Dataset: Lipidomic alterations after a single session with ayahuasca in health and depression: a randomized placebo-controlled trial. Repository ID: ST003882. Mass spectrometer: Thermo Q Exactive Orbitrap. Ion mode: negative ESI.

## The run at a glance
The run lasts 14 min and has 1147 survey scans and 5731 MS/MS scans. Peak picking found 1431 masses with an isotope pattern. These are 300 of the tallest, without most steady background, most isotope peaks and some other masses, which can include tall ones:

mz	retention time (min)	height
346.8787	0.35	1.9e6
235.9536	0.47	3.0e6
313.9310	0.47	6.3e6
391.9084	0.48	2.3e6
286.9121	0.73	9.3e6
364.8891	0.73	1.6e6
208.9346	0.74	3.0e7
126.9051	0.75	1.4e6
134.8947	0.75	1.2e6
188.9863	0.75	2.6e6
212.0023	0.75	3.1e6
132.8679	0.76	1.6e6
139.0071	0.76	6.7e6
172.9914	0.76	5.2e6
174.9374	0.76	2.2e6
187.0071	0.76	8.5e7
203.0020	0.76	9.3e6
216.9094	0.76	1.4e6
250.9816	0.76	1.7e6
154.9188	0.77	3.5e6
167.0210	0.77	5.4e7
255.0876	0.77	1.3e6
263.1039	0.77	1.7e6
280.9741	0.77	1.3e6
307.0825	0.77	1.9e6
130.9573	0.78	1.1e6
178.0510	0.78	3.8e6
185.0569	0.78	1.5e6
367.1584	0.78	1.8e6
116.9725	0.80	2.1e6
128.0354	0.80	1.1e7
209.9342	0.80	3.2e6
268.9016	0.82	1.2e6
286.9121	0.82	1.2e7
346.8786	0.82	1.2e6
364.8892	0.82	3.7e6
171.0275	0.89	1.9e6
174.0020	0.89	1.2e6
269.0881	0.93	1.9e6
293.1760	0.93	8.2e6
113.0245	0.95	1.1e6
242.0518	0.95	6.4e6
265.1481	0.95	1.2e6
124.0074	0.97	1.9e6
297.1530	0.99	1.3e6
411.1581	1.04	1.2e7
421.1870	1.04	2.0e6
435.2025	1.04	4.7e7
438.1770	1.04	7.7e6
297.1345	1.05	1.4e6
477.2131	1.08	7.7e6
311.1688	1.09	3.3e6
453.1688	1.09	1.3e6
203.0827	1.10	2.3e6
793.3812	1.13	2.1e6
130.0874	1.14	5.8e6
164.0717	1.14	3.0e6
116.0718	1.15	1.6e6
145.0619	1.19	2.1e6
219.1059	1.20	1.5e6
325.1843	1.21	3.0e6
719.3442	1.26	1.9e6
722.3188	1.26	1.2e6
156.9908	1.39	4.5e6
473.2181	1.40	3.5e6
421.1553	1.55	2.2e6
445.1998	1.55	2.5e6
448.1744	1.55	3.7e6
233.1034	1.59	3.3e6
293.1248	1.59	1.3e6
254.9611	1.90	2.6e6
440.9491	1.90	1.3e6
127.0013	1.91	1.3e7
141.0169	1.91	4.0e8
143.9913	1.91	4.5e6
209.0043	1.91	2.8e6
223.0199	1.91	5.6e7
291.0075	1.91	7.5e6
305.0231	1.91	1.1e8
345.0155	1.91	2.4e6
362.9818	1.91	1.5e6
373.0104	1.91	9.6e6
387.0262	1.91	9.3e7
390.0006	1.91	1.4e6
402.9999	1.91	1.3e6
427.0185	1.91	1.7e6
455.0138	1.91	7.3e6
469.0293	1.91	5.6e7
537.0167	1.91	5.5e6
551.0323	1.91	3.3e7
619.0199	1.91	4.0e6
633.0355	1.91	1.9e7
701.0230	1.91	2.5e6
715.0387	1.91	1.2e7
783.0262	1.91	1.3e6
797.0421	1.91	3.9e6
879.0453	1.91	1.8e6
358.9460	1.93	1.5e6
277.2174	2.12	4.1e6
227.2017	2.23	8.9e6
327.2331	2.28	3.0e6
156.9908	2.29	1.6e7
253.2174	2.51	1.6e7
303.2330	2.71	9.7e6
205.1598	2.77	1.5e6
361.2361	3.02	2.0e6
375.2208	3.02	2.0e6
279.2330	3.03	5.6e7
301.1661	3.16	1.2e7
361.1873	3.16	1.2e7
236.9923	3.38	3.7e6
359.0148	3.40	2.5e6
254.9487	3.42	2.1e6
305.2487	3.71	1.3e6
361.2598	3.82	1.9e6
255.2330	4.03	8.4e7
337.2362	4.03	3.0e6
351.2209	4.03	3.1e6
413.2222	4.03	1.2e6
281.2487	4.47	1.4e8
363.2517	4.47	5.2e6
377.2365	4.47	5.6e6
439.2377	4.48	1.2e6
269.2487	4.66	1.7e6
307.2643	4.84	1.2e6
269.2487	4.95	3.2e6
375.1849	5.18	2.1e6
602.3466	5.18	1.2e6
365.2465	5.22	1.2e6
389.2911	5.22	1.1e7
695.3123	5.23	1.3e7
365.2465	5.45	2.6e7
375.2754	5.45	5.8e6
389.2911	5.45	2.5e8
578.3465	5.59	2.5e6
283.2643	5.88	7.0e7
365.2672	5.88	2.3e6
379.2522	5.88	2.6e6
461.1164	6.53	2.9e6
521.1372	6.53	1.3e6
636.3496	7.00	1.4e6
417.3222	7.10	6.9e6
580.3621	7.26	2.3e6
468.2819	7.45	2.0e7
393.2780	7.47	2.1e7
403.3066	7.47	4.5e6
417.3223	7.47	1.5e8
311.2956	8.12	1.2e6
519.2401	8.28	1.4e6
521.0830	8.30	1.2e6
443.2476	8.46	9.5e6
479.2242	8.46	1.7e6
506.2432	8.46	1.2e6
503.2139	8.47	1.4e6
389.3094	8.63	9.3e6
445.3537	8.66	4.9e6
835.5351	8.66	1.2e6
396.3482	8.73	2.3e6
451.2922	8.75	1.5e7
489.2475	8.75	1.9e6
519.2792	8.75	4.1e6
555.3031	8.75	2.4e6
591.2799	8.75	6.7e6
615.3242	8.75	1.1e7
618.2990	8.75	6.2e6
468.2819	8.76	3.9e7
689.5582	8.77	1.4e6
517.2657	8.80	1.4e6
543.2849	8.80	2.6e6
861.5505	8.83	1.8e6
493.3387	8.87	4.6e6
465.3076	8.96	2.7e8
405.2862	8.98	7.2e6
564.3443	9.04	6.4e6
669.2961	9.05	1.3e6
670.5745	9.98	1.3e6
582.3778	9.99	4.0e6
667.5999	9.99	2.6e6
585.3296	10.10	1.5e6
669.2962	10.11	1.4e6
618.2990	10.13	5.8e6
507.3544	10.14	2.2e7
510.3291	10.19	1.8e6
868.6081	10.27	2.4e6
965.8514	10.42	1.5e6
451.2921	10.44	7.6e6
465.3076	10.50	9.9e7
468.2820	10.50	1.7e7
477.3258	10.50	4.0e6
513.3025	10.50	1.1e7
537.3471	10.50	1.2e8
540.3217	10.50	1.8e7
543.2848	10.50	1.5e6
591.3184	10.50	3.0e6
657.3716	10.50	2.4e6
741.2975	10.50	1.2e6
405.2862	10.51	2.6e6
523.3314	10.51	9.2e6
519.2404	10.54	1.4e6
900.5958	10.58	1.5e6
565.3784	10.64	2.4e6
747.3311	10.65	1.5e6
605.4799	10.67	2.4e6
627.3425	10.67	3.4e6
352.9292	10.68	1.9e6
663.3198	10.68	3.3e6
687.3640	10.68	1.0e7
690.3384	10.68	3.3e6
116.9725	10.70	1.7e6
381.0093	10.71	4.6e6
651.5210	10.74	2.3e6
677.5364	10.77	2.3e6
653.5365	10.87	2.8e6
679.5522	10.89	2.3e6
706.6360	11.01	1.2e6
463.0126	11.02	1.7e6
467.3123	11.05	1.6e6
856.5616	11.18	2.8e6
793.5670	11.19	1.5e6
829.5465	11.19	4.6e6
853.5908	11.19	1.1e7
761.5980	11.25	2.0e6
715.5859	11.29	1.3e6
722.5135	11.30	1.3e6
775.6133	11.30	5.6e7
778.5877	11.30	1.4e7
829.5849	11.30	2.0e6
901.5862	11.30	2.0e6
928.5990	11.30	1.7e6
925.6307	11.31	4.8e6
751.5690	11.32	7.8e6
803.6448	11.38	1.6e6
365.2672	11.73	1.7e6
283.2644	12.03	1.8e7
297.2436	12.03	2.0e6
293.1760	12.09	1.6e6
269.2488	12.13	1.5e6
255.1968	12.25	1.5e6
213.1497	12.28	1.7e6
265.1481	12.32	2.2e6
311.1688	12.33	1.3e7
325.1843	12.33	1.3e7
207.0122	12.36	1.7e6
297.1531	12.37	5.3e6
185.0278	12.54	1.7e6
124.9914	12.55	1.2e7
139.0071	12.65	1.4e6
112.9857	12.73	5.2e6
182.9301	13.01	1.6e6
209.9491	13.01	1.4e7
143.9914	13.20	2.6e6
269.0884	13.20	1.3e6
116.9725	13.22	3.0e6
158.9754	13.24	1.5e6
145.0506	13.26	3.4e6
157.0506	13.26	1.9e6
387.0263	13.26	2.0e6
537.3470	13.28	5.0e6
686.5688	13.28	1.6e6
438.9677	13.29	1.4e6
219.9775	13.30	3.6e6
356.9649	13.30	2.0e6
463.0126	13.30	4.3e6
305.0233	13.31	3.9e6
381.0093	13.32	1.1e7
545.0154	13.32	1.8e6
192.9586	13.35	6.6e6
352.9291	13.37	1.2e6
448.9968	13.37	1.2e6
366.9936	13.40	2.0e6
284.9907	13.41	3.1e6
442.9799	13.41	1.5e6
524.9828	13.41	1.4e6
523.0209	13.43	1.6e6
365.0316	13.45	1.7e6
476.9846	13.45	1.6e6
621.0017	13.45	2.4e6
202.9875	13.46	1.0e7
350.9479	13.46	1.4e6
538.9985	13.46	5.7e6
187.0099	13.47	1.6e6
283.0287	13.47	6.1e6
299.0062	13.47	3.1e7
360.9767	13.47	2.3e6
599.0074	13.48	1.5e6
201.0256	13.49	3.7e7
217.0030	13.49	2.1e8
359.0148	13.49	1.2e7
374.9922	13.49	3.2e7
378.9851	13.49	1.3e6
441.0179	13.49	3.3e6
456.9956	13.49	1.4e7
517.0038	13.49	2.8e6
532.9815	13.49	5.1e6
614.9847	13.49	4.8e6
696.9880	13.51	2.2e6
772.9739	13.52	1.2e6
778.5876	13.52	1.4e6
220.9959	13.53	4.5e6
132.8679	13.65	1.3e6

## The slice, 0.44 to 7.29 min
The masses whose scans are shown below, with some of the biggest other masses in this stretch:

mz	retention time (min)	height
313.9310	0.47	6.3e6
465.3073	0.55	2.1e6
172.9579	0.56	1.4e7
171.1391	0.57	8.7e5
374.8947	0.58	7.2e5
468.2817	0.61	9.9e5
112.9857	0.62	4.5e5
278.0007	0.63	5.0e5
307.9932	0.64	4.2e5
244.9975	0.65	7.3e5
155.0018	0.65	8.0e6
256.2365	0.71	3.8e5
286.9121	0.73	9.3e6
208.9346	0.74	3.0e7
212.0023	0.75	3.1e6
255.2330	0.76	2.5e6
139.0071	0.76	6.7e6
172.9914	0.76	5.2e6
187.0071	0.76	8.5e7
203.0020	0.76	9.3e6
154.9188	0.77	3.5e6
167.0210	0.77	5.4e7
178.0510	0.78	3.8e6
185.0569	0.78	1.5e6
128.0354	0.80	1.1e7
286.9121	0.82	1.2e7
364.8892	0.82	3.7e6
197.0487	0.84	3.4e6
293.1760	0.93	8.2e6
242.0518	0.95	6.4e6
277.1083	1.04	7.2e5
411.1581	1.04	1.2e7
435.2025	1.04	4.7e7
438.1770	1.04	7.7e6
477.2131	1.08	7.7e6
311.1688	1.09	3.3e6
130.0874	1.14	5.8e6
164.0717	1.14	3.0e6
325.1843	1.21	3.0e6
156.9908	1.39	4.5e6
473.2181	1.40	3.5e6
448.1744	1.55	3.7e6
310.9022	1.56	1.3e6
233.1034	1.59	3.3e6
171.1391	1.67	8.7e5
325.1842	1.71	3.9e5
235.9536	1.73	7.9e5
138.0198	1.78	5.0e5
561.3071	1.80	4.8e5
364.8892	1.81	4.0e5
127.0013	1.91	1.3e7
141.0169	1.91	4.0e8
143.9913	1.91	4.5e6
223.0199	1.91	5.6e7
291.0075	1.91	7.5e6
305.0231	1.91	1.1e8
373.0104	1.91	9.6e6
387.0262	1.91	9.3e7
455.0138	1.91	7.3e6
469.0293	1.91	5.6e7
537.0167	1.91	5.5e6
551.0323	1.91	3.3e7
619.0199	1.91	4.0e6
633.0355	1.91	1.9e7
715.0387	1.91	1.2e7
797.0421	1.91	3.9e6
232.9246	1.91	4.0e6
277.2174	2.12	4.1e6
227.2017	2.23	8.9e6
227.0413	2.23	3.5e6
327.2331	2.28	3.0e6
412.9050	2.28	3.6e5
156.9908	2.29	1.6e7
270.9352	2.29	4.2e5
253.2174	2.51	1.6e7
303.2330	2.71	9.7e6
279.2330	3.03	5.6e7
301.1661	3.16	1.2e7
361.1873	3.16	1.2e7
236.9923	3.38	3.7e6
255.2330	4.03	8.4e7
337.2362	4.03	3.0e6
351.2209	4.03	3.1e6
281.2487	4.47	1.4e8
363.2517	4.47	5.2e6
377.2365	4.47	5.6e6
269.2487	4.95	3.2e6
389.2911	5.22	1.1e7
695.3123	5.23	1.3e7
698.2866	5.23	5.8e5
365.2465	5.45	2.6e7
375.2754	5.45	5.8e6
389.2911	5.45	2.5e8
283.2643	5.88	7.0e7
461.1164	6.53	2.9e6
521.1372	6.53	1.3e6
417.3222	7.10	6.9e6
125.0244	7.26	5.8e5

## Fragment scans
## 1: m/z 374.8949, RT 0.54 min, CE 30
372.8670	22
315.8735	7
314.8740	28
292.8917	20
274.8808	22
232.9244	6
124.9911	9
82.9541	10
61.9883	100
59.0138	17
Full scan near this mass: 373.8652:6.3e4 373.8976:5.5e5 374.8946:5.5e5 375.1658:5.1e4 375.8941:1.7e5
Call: Reads as inorganic or metal-containing ion. Estimated probability 0.80.

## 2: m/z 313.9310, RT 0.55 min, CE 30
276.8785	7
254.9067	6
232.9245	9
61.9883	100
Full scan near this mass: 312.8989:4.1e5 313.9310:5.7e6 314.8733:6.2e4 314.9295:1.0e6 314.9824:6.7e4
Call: Probably not a sample metabolite as such: salt cluster ion, C2H8NO8SNa3K-. Estimated probability 0.96.

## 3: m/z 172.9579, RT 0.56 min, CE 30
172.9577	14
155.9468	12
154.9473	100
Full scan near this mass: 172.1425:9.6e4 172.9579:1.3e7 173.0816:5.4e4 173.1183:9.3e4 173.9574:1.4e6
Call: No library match. Ranked ion formulas (unconfirmed): C5H2ClN2OS- 0.50. Mass differences fit H2O to 154.9473.

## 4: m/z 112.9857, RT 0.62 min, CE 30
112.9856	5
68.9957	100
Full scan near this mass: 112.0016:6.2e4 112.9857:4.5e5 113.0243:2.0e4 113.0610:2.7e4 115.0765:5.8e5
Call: [M-H]- of C2HF3O2; best candidate, uncertain: Trifluoroacetic acid, O=C(O)C(F)(F)F. Estimated probability 0.69. Likely class: Carboxylic acids and derivatives.
Ranked candidates for C2HF3O2 [M-H]-:
  Trifluoroacetic acid, O=C(O)C(F)(F)F 69%
  not listed 31%
Peak assignments:
  68.9957 CF3-
  112.9856 precursor

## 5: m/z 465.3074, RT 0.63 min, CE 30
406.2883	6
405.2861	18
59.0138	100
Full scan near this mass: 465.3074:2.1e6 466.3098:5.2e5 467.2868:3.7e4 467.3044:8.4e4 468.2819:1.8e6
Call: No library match. No formula scored well. Mass differences fit C2H4O2 to 405.2861. Low-mass fragments fit 59.0138 C2H3O2-.

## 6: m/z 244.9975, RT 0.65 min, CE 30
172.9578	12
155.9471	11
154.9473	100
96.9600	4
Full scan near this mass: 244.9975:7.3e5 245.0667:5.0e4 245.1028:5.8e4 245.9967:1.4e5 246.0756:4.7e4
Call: Reads as inorganic or metal-containing ion. Estimated probability 0.80.

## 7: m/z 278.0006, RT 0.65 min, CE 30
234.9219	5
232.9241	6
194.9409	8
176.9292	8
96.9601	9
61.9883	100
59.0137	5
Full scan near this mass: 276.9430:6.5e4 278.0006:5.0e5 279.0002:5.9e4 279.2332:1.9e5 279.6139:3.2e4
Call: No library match. Ranked ion formulas (unconfirmed): C7H9N3O5PS- 0.08.

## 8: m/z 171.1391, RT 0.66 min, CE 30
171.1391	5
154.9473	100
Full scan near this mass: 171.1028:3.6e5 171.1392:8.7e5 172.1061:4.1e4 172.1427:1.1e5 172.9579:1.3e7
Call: C10H19O2-; most likely C10H20O2 as [M-H]-. No structure assigned. Much of the strong signal is not assigned to this ion.

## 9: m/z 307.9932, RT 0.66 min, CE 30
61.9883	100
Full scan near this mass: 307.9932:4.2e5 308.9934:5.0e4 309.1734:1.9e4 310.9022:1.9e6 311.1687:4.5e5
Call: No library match. Ranked ion formulas (unconfirmed): C13H11BrNO3- 0.10.

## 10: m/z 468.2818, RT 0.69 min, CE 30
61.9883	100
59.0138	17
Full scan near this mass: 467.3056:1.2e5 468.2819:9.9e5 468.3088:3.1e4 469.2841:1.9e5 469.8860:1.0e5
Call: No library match. Ranked ion formulas (unconfirmed): C21H42NO10- 0.84. Low-mass fragments fit 59.0138 C2H3O2-.

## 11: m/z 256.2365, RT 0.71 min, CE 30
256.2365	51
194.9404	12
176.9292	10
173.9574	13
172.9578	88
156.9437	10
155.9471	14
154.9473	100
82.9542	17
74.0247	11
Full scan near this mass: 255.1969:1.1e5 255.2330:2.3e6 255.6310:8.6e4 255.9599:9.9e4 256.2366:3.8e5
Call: Reads as inorganic or metal-containing ion. Estimated probability 0.80.

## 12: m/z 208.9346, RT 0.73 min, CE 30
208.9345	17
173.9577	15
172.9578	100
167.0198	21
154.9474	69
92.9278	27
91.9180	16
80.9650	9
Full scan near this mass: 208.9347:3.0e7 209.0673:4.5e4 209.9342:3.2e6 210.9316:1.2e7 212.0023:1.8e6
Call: Reads as inorganic or metal-containing ion. Estimated probability 0.80.

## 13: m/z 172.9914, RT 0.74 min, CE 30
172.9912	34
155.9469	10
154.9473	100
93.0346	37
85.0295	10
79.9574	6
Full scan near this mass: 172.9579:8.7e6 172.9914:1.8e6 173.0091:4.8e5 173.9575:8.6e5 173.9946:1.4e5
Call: The ion is C6H5O4S-. Much of the strong signal is not assigned to this ion. The spectrum may be mixed.

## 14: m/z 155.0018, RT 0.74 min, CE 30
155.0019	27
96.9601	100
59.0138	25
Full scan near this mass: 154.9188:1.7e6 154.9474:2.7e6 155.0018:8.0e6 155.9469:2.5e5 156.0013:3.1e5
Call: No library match. Ranked ion formulas (unconfirmed): C3H7O5S- 0.77. The first would be C3H8O5S as [M-H]-. Assuming C3H7O5S-: fragment formulas: 96.9601 HO4S-, 59.0138 C2H3O2-.

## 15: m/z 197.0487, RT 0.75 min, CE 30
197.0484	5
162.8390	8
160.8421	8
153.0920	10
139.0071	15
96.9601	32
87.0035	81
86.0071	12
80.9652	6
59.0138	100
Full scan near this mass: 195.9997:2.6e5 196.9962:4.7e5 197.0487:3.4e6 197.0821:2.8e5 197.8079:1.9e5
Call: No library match. No formula scored well. Low-mass fragments fit 59.0138 C2H3O2-.

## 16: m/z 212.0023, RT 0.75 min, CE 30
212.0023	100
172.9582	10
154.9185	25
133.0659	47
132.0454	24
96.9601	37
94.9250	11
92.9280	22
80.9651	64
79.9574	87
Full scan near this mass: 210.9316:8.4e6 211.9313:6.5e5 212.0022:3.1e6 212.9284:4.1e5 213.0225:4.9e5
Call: [M-H]- of C8H7NO4S, probably Indoxyl sulfate, O=S(=O)(O)Oc1c[nH]c2ccccc12. Estimated probability 0.80. Likely class: Organic sulfuric acids and derivatives.
Ranked candidates for C8H7NO4S [M-H]-:
  Indoxyl sulfate, O=S(=O)(O)Oc1c[nH]c2ccccc12 80%
  not listed 20%
Peak assignments:
  80.9651 HO3S-
  96.9601 HO4S- hydrogen sulfate
  132.0454 C8H6NO- (*Oc1c[nH]c2ccccc12)
  212.0023 precursor

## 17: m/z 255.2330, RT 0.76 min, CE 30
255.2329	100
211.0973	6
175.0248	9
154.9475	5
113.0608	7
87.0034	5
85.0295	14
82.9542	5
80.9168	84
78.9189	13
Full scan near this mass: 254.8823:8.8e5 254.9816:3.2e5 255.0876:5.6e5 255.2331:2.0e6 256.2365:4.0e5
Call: The ion is C16H31O2-. This scan alone may not settle the call. The spectrum may be mixed.

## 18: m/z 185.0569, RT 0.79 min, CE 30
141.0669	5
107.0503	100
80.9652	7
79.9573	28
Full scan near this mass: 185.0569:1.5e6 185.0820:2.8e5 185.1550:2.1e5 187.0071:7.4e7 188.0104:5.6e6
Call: C7H9N2O4-; most likely C7H10N2O4 as [M-H]-. No structure assigned.

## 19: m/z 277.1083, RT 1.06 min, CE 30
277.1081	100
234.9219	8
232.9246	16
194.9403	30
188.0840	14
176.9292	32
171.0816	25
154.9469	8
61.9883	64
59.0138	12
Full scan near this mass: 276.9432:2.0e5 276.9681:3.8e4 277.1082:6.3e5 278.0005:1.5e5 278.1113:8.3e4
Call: Ion formula probably C15H17O5-. The call may need more than this one scan.

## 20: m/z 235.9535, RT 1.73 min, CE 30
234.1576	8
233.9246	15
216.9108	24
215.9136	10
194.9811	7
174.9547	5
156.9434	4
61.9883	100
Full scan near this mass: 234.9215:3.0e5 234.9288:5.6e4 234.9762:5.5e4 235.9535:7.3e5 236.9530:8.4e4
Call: Reads as inorganic or metal-containing ion. Estimated probability 0.80.

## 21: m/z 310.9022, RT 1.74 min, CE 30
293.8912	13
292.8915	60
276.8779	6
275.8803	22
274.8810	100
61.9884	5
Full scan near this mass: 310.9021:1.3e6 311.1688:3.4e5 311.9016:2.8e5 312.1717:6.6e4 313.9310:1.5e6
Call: Reads as inorganic or metal-containing ion. Estimated probability 0.80.

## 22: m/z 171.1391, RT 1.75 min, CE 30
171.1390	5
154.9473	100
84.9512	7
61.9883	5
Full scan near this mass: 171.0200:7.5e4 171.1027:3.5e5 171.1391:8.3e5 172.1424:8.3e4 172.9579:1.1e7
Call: C10H19O2-; most likely C10H20O2 as [M-H]-. No structure assigned. Much of the strong signal is not assigned to this ion.

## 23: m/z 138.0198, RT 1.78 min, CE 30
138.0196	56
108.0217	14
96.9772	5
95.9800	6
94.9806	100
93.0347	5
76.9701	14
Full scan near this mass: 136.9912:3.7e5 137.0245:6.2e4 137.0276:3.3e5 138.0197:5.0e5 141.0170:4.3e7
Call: The ion is C6H4NO3-. Much of the strong signal is not assigned to this ion.

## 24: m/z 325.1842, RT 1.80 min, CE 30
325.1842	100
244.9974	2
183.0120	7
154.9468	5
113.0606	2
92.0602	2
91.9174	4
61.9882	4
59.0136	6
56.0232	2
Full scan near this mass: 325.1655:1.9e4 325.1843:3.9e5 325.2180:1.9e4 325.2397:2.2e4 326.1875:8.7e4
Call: Ion formula probably C18H29O3S-.

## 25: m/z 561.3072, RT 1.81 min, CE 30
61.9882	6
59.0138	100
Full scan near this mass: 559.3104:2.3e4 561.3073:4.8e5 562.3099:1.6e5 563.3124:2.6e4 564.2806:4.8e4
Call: Ion formula probably C31H45O9-. Estimated probability 0.67.
Peak assignments:
  59.0138 C2H3O2-

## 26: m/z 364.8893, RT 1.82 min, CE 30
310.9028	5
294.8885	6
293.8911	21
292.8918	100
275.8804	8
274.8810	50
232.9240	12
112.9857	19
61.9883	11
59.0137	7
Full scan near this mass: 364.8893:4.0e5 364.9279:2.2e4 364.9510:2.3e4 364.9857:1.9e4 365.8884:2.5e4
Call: Reads as inorganic or metal-containing ion. Estimated probability 0.80.

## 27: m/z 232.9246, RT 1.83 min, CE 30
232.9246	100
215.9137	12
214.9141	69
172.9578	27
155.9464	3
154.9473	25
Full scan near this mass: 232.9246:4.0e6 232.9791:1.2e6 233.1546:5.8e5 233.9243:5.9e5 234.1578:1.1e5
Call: Reads as inorganic or metal-containing ion. Estimated probability 0.80.

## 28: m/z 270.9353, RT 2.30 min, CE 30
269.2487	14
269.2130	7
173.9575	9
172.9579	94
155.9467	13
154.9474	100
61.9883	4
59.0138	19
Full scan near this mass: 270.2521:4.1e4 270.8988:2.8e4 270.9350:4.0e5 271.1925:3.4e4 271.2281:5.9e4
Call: Reads as inorganic or metal-containing ion. Estimated probability 0.65.

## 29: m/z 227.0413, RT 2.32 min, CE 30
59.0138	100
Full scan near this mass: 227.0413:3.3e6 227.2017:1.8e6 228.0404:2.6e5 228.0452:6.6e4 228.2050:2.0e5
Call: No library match. Ranked ion formulas (unconfirmed): C7H15O4S2- 0.26; C6H11O9- 0.23. Low-mass fragments fit 59.0138 C2H3O2-.

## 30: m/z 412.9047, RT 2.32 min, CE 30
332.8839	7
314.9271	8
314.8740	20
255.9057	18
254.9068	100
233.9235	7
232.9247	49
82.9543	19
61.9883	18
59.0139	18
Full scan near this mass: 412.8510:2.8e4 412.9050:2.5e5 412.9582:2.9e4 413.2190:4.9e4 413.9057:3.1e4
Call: Reads as inorganic or metal-containing ion. Estimated probability 0.65.

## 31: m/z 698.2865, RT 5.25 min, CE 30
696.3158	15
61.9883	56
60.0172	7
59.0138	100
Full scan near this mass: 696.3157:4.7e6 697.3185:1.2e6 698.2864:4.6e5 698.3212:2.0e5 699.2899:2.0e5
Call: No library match. Ranked ion formulas (unconfirmed): C33H50NO11P2- 0.50. Low-mass fragments fit 59.0138 C2H3O2-.

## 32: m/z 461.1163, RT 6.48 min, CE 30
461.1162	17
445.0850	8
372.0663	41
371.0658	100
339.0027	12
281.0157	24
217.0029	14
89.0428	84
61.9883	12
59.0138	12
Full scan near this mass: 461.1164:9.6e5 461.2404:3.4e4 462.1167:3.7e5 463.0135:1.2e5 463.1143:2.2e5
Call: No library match. Ranked ion formulas (unconfirmed): C23H20F3N2O3S- 0.42. Low-mass fragments fit 59.0138 C2H3O2-.

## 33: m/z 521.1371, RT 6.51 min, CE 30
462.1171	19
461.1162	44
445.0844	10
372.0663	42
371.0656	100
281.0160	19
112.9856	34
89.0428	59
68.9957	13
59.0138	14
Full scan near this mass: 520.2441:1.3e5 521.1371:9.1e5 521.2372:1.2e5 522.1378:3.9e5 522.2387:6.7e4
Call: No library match. No formula scored well. Mass differences fit C2H4O2 to 461.1162. Low-mass fragments fit 59.0138 C2H3O2-.

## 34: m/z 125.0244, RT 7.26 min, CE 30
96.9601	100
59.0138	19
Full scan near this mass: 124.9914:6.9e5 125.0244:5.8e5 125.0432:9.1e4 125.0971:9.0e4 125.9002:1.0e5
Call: Ion formula probably C6H5O3-. The spectrum may be mixed.

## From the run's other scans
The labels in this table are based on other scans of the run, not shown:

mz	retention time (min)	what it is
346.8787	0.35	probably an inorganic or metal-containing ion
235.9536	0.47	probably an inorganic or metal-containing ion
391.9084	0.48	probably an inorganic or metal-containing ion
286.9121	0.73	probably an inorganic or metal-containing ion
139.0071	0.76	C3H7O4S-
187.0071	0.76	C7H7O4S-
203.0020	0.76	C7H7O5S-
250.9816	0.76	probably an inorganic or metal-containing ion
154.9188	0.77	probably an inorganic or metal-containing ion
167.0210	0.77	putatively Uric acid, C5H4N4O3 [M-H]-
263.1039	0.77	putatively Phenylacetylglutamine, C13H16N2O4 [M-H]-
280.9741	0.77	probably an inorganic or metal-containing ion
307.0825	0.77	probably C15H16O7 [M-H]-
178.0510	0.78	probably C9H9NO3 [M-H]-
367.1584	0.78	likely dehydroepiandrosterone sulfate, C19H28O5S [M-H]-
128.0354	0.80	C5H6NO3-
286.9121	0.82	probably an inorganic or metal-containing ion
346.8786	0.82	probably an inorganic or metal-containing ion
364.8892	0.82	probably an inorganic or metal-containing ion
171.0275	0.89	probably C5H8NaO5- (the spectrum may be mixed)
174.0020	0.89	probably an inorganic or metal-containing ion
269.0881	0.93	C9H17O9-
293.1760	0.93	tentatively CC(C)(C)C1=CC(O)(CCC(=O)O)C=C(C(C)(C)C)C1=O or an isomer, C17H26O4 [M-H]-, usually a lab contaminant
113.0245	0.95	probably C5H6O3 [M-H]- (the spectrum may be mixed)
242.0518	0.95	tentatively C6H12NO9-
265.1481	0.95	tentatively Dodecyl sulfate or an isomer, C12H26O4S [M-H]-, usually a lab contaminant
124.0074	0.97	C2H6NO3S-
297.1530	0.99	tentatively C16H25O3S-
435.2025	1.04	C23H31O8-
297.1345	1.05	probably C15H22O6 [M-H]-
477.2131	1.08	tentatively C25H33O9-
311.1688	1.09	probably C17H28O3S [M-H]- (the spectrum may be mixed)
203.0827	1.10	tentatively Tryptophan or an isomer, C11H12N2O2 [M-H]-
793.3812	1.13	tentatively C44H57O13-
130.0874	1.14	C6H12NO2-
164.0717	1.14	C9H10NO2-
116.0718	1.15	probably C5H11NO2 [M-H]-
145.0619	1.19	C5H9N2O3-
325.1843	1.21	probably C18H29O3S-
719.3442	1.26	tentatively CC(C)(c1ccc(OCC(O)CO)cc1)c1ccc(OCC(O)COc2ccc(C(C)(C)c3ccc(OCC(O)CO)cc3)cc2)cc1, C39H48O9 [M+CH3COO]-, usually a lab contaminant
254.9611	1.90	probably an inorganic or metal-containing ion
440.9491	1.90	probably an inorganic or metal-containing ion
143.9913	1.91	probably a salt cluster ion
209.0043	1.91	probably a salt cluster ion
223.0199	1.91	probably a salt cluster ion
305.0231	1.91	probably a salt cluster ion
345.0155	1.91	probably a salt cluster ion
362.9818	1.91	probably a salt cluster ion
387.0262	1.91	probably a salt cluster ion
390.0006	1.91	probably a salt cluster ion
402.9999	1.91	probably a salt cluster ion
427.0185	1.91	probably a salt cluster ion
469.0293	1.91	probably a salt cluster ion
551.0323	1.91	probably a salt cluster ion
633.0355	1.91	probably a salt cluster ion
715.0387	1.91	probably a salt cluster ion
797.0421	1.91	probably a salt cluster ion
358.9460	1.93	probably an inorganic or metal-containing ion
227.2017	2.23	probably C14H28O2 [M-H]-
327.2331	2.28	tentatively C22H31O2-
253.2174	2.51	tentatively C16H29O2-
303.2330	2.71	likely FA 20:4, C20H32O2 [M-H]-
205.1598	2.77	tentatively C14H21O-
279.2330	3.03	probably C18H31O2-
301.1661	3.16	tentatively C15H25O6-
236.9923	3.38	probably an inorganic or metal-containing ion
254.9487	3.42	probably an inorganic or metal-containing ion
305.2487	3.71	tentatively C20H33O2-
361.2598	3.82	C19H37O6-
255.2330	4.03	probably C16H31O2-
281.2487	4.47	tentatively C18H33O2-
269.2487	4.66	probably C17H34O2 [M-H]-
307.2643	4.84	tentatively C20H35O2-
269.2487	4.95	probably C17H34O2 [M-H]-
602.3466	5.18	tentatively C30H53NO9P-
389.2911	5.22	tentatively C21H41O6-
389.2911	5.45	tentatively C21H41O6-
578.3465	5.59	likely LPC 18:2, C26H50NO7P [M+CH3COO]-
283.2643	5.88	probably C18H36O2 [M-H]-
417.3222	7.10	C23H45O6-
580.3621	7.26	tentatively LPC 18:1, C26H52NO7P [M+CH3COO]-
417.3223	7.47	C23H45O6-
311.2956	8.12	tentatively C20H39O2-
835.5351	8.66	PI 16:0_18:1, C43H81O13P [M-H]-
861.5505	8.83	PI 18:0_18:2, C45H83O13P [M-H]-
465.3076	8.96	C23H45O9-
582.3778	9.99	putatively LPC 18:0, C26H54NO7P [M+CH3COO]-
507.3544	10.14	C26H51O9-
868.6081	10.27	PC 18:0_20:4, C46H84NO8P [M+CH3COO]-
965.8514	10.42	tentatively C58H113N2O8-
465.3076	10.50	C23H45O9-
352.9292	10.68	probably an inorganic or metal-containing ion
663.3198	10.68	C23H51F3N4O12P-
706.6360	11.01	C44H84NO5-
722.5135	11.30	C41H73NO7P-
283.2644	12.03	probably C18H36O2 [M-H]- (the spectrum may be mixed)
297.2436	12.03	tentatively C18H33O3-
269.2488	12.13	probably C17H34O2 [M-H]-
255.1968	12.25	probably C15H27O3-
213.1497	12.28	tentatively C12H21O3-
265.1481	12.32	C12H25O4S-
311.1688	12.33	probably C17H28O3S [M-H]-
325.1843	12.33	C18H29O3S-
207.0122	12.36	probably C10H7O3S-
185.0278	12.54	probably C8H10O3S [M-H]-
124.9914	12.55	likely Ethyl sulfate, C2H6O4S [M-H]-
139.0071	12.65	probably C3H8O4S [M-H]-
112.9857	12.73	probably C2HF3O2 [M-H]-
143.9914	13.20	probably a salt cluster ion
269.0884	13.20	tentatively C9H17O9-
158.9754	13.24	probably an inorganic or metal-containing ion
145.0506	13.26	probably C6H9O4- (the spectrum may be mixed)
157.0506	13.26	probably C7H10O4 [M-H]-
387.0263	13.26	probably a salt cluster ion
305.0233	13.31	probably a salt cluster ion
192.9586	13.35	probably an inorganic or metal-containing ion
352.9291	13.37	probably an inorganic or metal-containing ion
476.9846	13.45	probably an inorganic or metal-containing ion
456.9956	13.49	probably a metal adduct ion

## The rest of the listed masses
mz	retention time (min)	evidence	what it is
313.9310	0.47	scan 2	probably a salt cluster ion
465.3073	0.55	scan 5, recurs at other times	unknown (perhaps background, or a peak's tail)
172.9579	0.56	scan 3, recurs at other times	unknown (perhaps background, or a peak's tail)
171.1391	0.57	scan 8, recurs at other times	probably C10H20O2 [M-H]- (the spectrum may be mixed) (perhaps background, or a peak's tail)
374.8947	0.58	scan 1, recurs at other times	probably an inorganic or metal-containing ion (perhaps background, or a peak's tail)
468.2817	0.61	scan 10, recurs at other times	unknown (perhaps background, or a peak's tail)
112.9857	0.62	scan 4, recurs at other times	tentatively Trifluoroacetic acid, C2HF3O2 [M-H]-, usually a lab contaminant (perhaps background, or a peak's tail)
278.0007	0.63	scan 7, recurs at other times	unknown (perhaps background, or a peak's tail)
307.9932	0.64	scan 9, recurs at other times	unknown (perhaps background, or a peak's tail)
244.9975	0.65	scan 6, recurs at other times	probably an inorganic or metal-containing ion (perhaps background, or a peak's tail)
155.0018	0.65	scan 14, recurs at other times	unknown (perhaps background, or a peak's tail)
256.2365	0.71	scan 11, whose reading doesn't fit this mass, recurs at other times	unknown (perhaps background, or a peak's tail)
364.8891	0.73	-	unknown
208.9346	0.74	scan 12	probably an inorganic or metal-containing ion
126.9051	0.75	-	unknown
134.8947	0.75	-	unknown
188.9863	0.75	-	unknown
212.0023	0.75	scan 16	likely Indoxyl sulfate, C8H7NO4S [M-H]-
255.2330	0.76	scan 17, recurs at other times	probably C16H31O2- (the spectrum may be mixed) (perhaps background, or a peak's tail)
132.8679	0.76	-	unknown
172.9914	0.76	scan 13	probably C6H5O4S- (the spectrum may be mixed)
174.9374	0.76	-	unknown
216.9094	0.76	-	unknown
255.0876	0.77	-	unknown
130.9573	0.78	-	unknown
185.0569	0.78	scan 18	probably C7H10N2O4 [M-H]-
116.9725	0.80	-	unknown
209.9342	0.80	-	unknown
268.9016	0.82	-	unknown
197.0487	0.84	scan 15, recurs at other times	unknown (perhaps background, or a peak's tail)
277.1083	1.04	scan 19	tentatively C15H17O5-
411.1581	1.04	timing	probably [M+Cl]- of the molecule that gives 435.2025 (C21H28O6)
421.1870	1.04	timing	probably [M+HCOO]- of the molecule that gives 435.2025 (C21H28O6)
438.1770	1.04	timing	probably [M+NO3]- of the molecule that gives 435.2025 (C21H28O6)
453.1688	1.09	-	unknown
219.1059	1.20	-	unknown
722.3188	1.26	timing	probably [M+NO3]- of the molecule that gives 719.3442 (C39H48O9), usually a lab contaminant
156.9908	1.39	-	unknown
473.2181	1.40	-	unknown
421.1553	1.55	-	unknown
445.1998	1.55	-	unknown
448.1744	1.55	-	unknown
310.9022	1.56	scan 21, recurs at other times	probably an inorganic or metal-containing ion (perhaps background, or a peak's tail)
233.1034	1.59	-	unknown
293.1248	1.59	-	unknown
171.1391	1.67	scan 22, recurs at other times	probably C10H20O2 [M-H]- (the spectrum may be mixed) (perhaps background, or a peak's tail)
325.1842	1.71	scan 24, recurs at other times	tentatively C18H29O3S- (perhaps background, or a peak's tail)
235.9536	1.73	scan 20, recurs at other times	probably an inorganic or metal-containing ion (perhaps background, or a peak's tail)
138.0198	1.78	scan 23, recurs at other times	probably C6H4NO3- (the spectrum may be mixed) (perhaps background, or a peak's tail)
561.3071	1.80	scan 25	tentatively C31H45O9-
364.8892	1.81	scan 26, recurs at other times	probably an inorganic or metal-containing ion (perhaps background, or a peak's tail)
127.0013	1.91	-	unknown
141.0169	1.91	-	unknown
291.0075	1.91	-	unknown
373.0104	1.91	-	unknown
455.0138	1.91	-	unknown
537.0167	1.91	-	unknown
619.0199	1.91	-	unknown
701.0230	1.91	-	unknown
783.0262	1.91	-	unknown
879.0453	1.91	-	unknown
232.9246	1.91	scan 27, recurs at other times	probably an inorganic or metal-containing ion (perhaps background, or a peak's tail)
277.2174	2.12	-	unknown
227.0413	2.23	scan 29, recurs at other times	unknown (perhaps background, or a peak's tail)
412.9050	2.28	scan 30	probably an inorganic or metal-containing ion
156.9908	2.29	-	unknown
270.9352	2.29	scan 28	probably an inorganic or metal-containing ion
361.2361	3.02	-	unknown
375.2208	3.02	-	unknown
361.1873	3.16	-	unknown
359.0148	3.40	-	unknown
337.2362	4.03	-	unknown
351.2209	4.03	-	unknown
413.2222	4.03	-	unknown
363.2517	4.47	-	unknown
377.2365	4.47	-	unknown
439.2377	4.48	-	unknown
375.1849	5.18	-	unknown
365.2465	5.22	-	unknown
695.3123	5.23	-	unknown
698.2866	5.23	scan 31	unknown
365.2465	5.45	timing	probably [M+Cl]- of the molecule that gives 389.2911 (tentatively C19H38O4)
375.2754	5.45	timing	probably [M+HCOO]- of the molecule that gives 389.2911 (tentatively C19H38O4)
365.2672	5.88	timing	probably [M-H+CH3COONa]- of the molecule that gives 283.2643 (C18H36O2)
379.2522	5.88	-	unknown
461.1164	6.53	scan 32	unknown
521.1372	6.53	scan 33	unknown
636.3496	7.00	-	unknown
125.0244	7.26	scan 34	tentatively C6H5O3- (the spectrum may be mixed)
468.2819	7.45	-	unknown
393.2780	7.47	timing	probably [M+Cl]- of the molecule that gives 417.3223 (C21H42O4)
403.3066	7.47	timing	probably [M+HCOO]- of the molecule that gives 417.3223 (C21H42O4)
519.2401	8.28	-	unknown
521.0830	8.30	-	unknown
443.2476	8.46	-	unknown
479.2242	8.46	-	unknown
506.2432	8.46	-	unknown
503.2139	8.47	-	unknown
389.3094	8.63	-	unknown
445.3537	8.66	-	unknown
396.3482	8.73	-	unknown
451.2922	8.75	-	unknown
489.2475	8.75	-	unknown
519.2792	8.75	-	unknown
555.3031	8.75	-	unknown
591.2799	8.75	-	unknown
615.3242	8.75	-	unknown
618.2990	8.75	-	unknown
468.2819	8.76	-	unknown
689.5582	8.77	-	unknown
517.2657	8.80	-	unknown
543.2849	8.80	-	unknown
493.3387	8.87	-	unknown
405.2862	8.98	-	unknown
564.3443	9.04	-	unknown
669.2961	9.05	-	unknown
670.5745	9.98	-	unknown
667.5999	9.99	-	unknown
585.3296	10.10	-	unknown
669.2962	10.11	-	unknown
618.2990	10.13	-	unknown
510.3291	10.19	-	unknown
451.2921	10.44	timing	probably [M+HCOO]- of the molecule that gives 465.3076 (C21H42O7)
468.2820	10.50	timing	probably [M+NO3]- of the molecule that gives 465.3076 (C21H42O7)
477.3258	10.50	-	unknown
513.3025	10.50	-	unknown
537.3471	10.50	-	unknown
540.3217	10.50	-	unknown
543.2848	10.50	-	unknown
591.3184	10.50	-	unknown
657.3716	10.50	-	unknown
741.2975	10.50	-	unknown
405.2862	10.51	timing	probably [M-H]- of the molecule that gives 465.3076 (C21H42O7)
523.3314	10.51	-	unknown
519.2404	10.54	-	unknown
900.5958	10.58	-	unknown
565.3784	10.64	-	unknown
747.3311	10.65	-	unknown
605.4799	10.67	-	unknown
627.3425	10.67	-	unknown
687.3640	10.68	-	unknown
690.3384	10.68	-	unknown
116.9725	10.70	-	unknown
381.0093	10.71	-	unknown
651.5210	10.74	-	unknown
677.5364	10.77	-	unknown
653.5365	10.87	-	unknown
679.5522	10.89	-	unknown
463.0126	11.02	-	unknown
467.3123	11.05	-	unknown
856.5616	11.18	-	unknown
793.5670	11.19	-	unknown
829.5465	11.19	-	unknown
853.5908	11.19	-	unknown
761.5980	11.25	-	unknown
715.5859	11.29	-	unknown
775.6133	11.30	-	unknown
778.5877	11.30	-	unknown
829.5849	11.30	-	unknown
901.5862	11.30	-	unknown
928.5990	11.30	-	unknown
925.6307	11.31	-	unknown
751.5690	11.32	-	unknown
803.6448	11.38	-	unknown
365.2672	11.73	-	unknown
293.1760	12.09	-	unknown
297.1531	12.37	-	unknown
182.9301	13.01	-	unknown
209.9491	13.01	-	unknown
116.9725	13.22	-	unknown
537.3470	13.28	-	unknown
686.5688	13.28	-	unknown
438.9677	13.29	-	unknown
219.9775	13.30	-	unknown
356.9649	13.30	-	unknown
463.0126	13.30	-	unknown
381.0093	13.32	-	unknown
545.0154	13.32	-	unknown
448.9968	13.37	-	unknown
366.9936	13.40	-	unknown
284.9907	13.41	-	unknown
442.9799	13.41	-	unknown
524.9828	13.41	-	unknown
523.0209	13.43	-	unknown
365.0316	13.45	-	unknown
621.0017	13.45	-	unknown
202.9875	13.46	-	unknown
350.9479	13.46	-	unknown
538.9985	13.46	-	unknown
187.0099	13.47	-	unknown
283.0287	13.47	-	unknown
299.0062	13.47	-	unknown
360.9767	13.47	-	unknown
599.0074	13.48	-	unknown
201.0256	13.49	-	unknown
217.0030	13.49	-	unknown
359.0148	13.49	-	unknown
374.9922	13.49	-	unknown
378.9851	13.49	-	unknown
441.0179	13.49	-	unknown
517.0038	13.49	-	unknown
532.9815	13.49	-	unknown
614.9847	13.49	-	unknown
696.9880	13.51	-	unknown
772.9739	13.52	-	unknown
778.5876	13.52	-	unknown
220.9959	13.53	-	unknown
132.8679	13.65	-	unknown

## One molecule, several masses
- At 1.04 min, 4 masses probably come from one molecule, C21H28O6: 435.2025 [M+CH3COO]-, 421.1870 [M+HCOO]-, 411.1581 [M+Cl]- and 438.1770 [M+NO3]-.
- At 1.26 min, 2 masses probably come from one molecule, tentatively CC(C)(c1ccc(OCC(O)CO)cc1)c1ccc(OCC(O)COc2ccc(C(C)(C)c3ccc(OCC(O)CO)cc3)cc2)cc1 (C39H48O9), usually a lab contaminant: 719.3442 [M+CH3COO]- and 722.3188 [M+NO3]-.
- At 5.45 min, 3 masses probably come from one molecule, C19H38O4: 389.2911 [M+CH3COO]-, 375.2754 [M+HCOO]- and 365.2465 [M+Cl]-.
- At 5.88 min, 2 masses probably come from one molecule, C18H36O2: 283.2643 [M-H]- and 365.2672 [M-H+CH3COONa]-.
- At 7.47 min, 3 masses probably come from one molecule, C21H42O4: 417.3223 [M+CH3COO]-, 403.3066 [M+HCOO]- and 393.2780 [M+Cl]-.
- At 10.50 min, 4 masses probably come from one molecule, C21H42O7: 465.3076 [M+CH3COO]-, 405.2862 [M-H]-, 451.2921 [M+HCOO]- and 468.2820 [M+NO3]-.